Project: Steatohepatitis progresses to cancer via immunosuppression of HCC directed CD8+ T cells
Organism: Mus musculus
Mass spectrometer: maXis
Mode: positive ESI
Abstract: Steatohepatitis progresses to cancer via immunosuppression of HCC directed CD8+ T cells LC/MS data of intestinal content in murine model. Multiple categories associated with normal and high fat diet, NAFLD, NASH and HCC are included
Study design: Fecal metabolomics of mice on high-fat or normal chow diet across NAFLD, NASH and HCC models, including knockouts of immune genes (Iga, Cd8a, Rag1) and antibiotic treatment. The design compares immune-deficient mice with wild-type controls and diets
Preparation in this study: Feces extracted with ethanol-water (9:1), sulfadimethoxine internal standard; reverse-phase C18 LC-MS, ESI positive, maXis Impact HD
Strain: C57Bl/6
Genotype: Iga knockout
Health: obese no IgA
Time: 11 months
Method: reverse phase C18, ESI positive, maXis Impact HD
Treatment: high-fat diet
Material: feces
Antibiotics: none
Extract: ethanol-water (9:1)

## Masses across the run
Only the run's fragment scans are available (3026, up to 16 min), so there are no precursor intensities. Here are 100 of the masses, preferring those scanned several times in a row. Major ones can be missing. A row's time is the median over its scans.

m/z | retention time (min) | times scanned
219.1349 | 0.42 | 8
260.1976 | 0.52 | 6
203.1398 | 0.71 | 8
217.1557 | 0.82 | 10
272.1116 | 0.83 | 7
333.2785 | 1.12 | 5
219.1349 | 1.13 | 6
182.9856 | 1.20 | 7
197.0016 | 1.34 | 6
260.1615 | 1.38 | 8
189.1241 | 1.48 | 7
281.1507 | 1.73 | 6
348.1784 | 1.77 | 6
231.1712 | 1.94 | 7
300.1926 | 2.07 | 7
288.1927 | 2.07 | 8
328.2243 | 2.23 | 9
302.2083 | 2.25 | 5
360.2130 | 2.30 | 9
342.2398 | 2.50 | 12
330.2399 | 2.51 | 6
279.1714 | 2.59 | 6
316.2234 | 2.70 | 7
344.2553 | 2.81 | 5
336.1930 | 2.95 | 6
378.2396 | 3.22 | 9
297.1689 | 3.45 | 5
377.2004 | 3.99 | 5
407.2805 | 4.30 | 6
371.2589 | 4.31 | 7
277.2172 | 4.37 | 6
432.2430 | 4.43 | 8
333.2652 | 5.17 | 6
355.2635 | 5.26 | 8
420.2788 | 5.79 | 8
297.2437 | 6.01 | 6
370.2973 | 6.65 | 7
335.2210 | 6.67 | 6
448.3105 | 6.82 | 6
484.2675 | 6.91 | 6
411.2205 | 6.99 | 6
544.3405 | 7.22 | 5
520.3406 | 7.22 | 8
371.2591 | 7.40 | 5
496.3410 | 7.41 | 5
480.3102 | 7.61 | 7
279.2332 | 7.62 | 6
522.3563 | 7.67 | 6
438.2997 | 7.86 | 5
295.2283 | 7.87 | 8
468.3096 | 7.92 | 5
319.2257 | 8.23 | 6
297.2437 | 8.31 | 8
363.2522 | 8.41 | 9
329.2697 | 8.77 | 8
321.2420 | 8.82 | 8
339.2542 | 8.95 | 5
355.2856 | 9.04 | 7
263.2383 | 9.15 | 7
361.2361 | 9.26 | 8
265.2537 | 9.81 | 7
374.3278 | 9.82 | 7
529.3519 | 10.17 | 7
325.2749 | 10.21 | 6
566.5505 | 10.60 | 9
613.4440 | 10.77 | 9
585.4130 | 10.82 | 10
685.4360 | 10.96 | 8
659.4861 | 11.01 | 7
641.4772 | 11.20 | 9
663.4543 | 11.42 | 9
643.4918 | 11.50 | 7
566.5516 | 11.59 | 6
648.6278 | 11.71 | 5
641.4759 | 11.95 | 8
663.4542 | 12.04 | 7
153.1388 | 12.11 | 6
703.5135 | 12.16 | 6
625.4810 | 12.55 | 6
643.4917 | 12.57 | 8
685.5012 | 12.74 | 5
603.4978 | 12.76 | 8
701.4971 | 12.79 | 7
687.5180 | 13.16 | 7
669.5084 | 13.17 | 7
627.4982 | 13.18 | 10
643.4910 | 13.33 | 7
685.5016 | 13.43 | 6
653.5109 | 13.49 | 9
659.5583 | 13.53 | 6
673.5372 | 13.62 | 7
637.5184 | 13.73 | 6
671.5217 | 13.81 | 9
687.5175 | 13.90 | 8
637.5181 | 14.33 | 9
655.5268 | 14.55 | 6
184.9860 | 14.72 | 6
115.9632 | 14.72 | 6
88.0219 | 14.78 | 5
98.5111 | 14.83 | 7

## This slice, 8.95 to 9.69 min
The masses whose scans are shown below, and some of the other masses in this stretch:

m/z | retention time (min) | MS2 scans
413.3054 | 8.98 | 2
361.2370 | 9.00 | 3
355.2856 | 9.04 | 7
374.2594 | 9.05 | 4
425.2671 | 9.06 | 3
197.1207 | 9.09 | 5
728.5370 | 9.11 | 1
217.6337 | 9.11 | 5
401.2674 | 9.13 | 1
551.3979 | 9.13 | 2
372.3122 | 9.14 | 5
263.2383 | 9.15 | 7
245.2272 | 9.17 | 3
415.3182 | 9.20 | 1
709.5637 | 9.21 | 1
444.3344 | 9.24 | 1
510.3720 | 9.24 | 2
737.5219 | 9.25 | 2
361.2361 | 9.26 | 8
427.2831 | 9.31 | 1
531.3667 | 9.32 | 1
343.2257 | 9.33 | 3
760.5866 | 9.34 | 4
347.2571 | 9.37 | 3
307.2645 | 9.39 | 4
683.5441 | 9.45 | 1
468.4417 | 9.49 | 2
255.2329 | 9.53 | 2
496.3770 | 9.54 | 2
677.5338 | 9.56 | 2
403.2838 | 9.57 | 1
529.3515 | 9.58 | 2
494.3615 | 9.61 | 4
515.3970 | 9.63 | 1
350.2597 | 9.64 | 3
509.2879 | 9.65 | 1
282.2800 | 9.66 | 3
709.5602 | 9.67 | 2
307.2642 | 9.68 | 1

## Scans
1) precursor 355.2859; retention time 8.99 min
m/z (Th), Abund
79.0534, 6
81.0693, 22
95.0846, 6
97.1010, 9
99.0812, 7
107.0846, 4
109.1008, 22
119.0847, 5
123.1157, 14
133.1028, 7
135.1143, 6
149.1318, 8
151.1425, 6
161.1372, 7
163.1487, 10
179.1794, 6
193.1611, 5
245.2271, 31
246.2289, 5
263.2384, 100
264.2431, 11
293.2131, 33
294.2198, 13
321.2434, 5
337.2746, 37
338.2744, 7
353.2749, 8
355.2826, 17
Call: Level 3: C21H38O4 | [M+H]+ | MG 18:2 or isomer.
Annotated peaks:
- 79.0534 = C6H7+
- 81.0693 = C6H9+
- 95.0846 = C7H11+
- 97.1010 = C7H13+
- 99.0812 = C6H11O+
- 107.0846 = C8H11+
- 109.1008 = C8H13+
- 119.0847 = C9H11+
- 149.1318 = C11H17+
- 163.1487 = C12H19+
- 179.1794 = C13H23+
- 245.2271 = C18H29+
- 263.2384 = C18H31O+
- 337.2746 = C21H37O3+
- 355.2826 = precursor

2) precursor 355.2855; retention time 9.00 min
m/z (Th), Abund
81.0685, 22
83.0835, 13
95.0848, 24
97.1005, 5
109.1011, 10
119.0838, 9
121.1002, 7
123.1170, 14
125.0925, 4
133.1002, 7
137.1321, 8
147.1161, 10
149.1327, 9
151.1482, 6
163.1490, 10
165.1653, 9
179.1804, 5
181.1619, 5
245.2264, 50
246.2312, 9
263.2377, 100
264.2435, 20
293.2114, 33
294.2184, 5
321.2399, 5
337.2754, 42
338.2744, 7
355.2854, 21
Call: C21H38O4, [M+H]+: MG 18:2 or an isomer (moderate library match). Double-bond position and branching are not determined.
Annotated peaks:
- 95.0848 = C7H11+
- 97.1005 = C7H13+
- 109.1011 = C8H13+
- 121.1002 = C9H13+
- 123.1170 = C9H15+
- 133.1002 = C10H13+
- 137.1321 = C10H17+
- 147.1161 = C11H15+
- 149.1327 = C11H17+
- 151.1482 = C11H19+
- 163.1490 = C12H19+
- 179.1804 = C13H23+
- 245.2264 = C18H29+
- 263.2377 = C18H31O+
- 337.2754 = C21H37O3+
- 355.2854 = precursor

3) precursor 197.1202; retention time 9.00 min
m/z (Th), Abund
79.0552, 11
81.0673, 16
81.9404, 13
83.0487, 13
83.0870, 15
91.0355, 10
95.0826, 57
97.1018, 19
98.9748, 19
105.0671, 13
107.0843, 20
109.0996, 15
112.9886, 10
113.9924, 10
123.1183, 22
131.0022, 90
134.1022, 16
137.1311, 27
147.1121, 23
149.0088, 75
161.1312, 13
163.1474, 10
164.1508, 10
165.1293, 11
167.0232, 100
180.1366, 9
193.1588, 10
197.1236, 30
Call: Likely calcium adduct ion: CaC8H19N3+. Estimated probability 0.53.

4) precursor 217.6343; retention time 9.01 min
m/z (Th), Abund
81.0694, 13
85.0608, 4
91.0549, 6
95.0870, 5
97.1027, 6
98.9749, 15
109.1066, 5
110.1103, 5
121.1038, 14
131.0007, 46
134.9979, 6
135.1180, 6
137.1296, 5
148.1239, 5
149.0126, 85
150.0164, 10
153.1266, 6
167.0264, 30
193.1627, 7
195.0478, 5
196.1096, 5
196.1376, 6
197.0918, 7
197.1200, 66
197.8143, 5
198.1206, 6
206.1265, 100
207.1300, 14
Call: Unassigned.

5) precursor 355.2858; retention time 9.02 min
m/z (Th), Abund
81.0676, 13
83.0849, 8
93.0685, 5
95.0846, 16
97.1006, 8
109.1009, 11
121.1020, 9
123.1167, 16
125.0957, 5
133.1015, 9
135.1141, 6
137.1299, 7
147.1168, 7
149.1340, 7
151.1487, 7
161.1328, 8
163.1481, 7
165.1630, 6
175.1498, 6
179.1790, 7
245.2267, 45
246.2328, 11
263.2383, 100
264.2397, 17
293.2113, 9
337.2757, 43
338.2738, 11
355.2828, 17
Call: Lipid MG 18:2 (C21H38O4, [M+H]+), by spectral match.
Annotated peaks:
- 83.0849 = C6H11+
- 95.0846 = C7H11+
- 97.1006 = C7H13+
- 109.1009 = C8H13+
- 121.1020 = C9H13+
- 123.1167 = C9H15+
- 133.1015 = C10H13+
- 147.1168 = C11H15+
- 151.1487 = C11H19+
- 161.1328 = C12H17+
- 163.1481 = C12H19+
- 165.1630 = C12H21+
- 179.1790 = C13H23+
- 245.2267 = C18H29+
- 263.2383 = C18H31O+
- 337.2757 = C21H37O3+
- 355.2828 = precursor

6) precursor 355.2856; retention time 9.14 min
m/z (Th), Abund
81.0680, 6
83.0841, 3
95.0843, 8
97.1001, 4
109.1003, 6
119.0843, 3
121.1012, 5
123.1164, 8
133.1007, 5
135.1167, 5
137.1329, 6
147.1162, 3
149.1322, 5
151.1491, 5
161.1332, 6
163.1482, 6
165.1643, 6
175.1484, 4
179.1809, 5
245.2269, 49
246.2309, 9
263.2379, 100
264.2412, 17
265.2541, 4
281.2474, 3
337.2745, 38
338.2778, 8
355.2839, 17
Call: C21H38O4, seen as [M+H]+: MG 18:2. Double-bond position and branching are not determined.
Annotated peaks:
- 97.1001 = C7H13+
- 109.1003 = C8H13+
- 121.1012 = C9H13+
- 123.1164 = C9H15+
- 133.1007 = C10H13+
- 135.1167 = C10H15+
- 137.1329 = C10H17+
- 147.1162 = C11H15+
- 149.1322 = C11H17+
- 151.1491 = C11H19+
- 161.1332 = C12H17+
- 163.1482 = C12H19+
- 165.1643 = C12H21+
- 175.1484 = C13H19+
- 245.2269 = C18H29+
- 263.2379 = C18H31O+
- 265.2541 = C18H33O+
- 281.2474 = C18H33O2+
- 337.2745 = C21H37O3+
- 355.2839 = precursor

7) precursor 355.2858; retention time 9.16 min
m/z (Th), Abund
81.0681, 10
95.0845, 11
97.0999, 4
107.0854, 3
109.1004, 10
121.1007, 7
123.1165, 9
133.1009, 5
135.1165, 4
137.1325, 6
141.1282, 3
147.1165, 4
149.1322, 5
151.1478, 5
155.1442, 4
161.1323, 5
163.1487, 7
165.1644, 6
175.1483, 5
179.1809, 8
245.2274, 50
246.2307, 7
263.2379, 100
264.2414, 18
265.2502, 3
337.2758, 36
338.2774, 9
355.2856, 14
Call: C21H38O4, seen as [M+H]+: MG 18:2.
Annotated peaks:
- 95.0845 = C7H11+
- 107.0854 = C8H11+
- 109.1004 = C8H13+
- 121.1007 = C9H13+
- 123.1165 = C9H15+
- 133.1009 = C10H13+
- 135.1165 = C10H15+
- 137.1325 = C10H17+
- 141.1282 = C9H17O+
- 147.1165 = C11H15+
- 149.1322 = C11H17+
- 151.1478 = C11H19+
- 155.1442 = C10H19O+
- 161.1323 = C12H17+
- 163.1487 = C12H19+
- 165.1644 = C12H21+
- 175.1483 = C13H19+
- 245.2274 = C18H29+
- 263.2379 = C18H31O+
- 337.2758 = C21H37O3+
- 355.2856 = precursor

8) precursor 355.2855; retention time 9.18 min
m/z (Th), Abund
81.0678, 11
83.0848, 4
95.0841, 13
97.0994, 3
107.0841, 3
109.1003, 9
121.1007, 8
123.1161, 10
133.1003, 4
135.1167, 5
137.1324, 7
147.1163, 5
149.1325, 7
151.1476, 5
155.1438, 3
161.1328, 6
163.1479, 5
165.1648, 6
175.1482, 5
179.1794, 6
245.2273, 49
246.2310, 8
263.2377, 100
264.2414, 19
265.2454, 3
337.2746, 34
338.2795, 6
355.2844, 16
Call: Lipid MG 18:2 (C21H38O4, [M+H]+), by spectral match.
Annotated peaks:
- 83.0848 = C6H11+
- 109.1003 = C8H13+
- 121.1007 = C9H13+
- 123.1161 = C9H15+
- 133.1003 = C10H13+
- 135.1167 = C10H15+
- 137.1324 = C10H17+
- 147.1163 = C11H15+
- 149.1325 = C11H17+
- 151.1476 = C11H19+
- 155.1438 = C10H19O+
- 161.1328 = C12H17+
- 163.1479 = C12H19+
- 165.1648 = C12H21+
- 175.1482 = C13H19+
- 179.1794 = C13H23+
- 245.2273 = C18H29+
- 263.2377 = C18H31O+
- 337.2746 = C21H37O3+
- 355.2844 = precursor

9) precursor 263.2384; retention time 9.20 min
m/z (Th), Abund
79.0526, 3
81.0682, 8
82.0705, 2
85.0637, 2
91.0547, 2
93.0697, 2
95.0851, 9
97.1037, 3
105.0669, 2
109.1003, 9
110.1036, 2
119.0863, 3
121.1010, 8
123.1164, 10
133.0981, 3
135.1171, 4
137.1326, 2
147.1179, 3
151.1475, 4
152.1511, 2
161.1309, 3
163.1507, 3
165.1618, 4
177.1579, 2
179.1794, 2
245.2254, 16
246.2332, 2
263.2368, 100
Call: Composition C18H31O+; not identified further. Possibly formed in the source. Estimated probability 1.00.
Annotated peaks:
- 85.0637 = C5H9O+
- 91.0547 = C7H7+
- 93.0697 = C7H9+
- 95.0851 = C7H11+
- 109.1003 = C8H13+
- 119.0863 = C9H11+
- 121.1010 = C9H13+
- 123.1164 = C9H15+
- 135.1171 = C10H15+
- 137.1326 = C10H17+
- 147.1179 = C11H15+
- 151.1475 = C11H19+
- 179.1794 = C13H23+
- 245.2254 = C18H29+
- 246.2332 = C18H30+•
- 263.2368 = precursor

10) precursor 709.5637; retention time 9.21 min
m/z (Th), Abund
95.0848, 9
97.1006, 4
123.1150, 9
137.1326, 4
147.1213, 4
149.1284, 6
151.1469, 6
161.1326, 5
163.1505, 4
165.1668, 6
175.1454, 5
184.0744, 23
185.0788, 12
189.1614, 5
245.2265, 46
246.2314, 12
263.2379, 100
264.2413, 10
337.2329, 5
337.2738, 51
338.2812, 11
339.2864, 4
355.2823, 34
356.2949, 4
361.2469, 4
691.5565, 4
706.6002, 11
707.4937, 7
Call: Composition C42H77O8+; not identified further. Estimated probability 1.00.
Annotated peaks:
- 95.0848 = C7H11+
- 137.1326 = C10H17+
- 161.1326 = C12H17+
- 245.2265 = C18H29+
- 263.2379 = C18H31O+
- 337.2738 = C21H37O3+
- 355.2823 = C21H39O4+

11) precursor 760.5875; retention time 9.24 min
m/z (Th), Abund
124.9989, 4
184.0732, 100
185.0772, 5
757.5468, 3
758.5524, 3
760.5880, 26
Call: PC 34:1, C42H82NO8P, [M+H]+; phosphatidylcholine by its class-specific fragments. Only the total of carbons and double bonds is known.
Annotated peaks:
- 184.0732 = C5H15NO4P+
- 760.5880 = precursor

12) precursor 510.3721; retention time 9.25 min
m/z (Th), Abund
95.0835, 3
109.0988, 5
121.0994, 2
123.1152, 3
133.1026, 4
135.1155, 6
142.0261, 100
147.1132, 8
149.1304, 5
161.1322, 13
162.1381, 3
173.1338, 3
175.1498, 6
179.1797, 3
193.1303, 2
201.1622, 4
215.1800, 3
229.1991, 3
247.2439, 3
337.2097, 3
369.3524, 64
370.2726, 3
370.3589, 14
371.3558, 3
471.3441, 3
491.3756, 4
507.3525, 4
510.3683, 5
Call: Level 3: C29H52NO4P | [M+H]+ | CC(C)CCCC(C)C1CCC2C3CC=C4CC(OP(=O)(O)OCCN)CCC4(C)C3CCC12C or isomer.
Annotated peaks:
- 142.0261 = C2H9NO4P+
- 161.1322 = C12H17+
- 179.1797 = C13H23+
- 215.1800 = C16H23+
- 369.3524 = C27H45+
- 510.3683 = precursor

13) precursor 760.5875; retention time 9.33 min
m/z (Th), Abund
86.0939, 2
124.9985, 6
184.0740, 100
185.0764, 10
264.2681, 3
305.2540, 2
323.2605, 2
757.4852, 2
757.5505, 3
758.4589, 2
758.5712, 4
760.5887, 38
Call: Fragments are those of a phosphatidylcholine. Mass fits PC 34:1, C42H82NO8P, as [M+H]+.
Annotated peaks:
- 184.0740 = C5H15NO4P+
- 760.5887 = precursor

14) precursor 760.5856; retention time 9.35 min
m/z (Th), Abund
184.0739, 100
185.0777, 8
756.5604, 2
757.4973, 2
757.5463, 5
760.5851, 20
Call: [M+H]+ of PC 34:1, C42H82NO8P (rule-based lipid annotation).
Annotated peaks:
- 184.0739 = C5H15NO4P+
- 760.5851 = precursor

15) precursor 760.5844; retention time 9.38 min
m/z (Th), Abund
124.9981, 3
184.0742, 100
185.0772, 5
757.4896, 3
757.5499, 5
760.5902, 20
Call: Level 3: PC 34:1 | C42H82NO8P | [M+H]+.
Annotated peaks:
- 184.0742 = C5H15NO4P+
- 760.5902 = precursor

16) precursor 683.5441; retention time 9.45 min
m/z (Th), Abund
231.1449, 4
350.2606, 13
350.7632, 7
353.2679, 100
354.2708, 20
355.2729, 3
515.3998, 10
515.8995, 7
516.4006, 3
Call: Composition C38H76NaO8+; not identified further. Estimated probability 0.99.

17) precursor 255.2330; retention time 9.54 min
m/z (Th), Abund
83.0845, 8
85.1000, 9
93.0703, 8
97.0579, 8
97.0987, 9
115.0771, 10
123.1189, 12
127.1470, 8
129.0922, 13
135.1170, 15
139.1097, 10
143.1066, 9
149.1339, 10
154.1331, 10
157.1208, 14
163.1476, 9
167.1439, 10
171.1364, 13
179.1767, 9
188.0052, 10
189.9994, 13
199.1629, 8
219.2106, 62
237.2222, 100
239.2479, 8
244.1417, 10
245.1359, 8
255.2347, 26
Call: Composition C16H31O2+; not identified further. Estimated probability 1.00.
Annotated peaks:
- 83.0845 = C6H11+
- 93.0703 = C7H9+
- 135.1170 = C10H15+
- 143.1066 = C8H15O2+
- 167.1439 = C11H19O+
- 219.2106 = C16H27+
- 237.2222 = C16H29O+
- 255.2347 = precursor

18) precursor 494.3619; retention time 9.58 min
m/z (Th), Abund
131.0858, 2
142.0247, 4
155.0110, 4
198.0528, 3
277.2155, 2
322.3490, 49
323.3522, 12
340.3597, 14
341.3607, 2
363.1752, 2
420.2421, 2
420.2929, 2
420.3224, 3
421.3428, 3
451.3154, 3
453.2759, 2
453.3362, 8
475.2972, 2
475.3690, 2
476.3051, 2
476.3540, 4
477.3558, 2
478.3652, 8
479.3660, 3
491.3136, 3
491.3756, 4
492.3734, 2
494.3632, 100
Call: C25H52NO6P, [M+H]+: LPE O-20:1 or an isomer (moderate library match).
Annotated peaks:
- 155.0110 = C3H8O5P+
- 198.0528 = C5H13NO5P+
- 322.3490 = C22H44N+
- 340.3597 = C22H46NO+
- 420.3224 = C22H47NO4P+
- 494.3632 = precursor

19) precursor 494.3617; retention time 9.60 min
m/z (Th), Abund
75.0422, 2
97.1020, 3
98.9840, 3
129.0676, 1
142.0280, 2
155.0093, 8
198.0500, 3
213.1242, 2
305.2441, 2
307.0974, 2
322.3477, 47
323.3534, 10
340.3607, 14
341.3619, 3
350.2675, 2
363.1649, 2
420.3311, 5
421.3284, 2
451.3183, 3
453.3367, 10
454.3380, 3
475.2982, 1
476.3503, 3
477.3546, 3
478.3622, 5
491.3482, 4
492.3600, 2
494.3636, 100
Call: [M+H]+ of LPE O-20:1, C25H52NO6P. Estimated probability 0.92.
Annotated peaks:
- 97.1020 = C7H13+
- 98.9840 = H4O4P+
- 155.0093 = C3H8O5P+
- 322.3477 = C22H44N+
- 451.3183 = C23H48O6P+
- 453.3367 = C23H50O6P+
- 476.3503 = C25H51NO5P+
- 494.3636 = precursor

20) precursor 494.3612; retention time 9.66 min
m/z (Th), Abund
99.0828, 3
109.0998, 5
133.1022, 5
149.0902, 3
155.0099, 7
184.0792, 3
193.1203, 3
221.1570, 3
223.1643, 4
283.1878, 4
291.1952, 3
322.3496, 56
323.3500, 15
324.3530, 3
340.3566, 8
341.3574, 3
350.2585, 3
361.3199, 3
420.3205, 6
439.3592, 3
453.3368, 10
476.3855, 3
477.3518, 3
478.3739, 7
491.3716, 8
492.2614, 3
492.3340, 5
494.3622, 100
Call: Composition C25H53NO6P+; not identified further. This scan alone may not settle the call.

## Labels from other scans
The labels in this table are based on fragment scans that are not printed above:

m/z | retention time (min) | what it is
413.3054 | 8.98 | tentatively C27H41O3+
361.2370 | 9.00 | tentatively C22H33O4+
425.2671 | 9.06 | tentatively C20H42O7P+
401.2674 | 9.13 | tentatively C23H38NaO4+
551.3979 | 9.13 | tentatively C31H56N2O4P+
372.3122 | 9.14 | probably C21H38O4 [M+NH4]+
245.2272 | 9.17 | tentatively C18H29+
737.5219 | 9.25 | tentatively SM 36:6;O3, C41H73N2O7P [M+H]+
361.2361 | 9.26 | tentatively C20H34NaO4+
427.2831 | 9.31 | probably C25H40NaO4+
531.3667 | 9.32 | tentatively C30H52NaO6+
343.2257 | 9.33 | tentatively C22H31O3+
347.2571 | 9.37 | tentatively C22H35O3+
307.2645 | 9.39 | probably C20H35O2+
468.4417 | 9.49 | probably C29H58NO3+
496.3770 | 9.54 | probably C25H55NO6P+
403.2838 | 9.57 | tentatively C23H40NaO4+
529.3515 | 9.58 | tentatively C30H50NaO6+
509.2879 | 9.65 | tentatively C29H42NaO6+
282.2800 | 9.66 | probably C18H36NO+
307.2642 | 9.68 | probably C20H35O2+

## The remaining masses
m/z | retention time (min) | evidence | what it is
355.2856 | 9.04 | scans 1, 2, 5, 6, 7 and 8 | putatively MG 18:2, C21H38O4 [M+H]+
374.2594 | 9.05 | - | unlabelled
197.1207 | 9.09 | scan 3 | probably a calcium adduct ion
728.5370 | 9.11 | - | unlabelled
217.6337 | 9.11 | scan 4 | unlabelled
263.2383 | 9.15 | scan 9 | C18H31O+
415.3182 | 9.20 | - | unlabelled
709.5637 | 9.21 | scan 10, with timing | probably [2M+H]+ of the molecule that gives 372.3122 (C21H38O4)
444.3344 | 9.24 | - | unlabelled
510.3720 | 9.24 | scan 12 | tentatively CC(C)CCCC(C)C1CCC2C3CC=C4CC(OP(=O)(O)OCCN)CCC4(C)C3CCC12C or an isomer, C29H52NO4P [M+H]+
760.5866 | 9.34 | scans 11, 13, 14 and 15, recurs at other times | PC 34:1, C42H82NO8P [M+H]+ (perhaps background, or a peak's tail)
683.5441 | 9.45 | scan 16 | C38H76NaO8+
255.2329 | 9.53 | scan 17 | C16H31O2+
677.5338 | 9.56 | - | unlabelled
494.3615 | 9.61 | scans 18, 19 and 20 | LPE O-20:1, C25H52NO6P [M+H]+
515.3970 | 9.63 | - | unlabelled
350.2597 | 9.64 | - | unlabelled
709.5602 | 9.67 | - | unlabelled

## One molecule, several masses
- At 9.14 min, 2 masses probably come from one molecule, C21H38O4: 372.3122 [M+NH4]+ and 709.5637 [2M+H]+.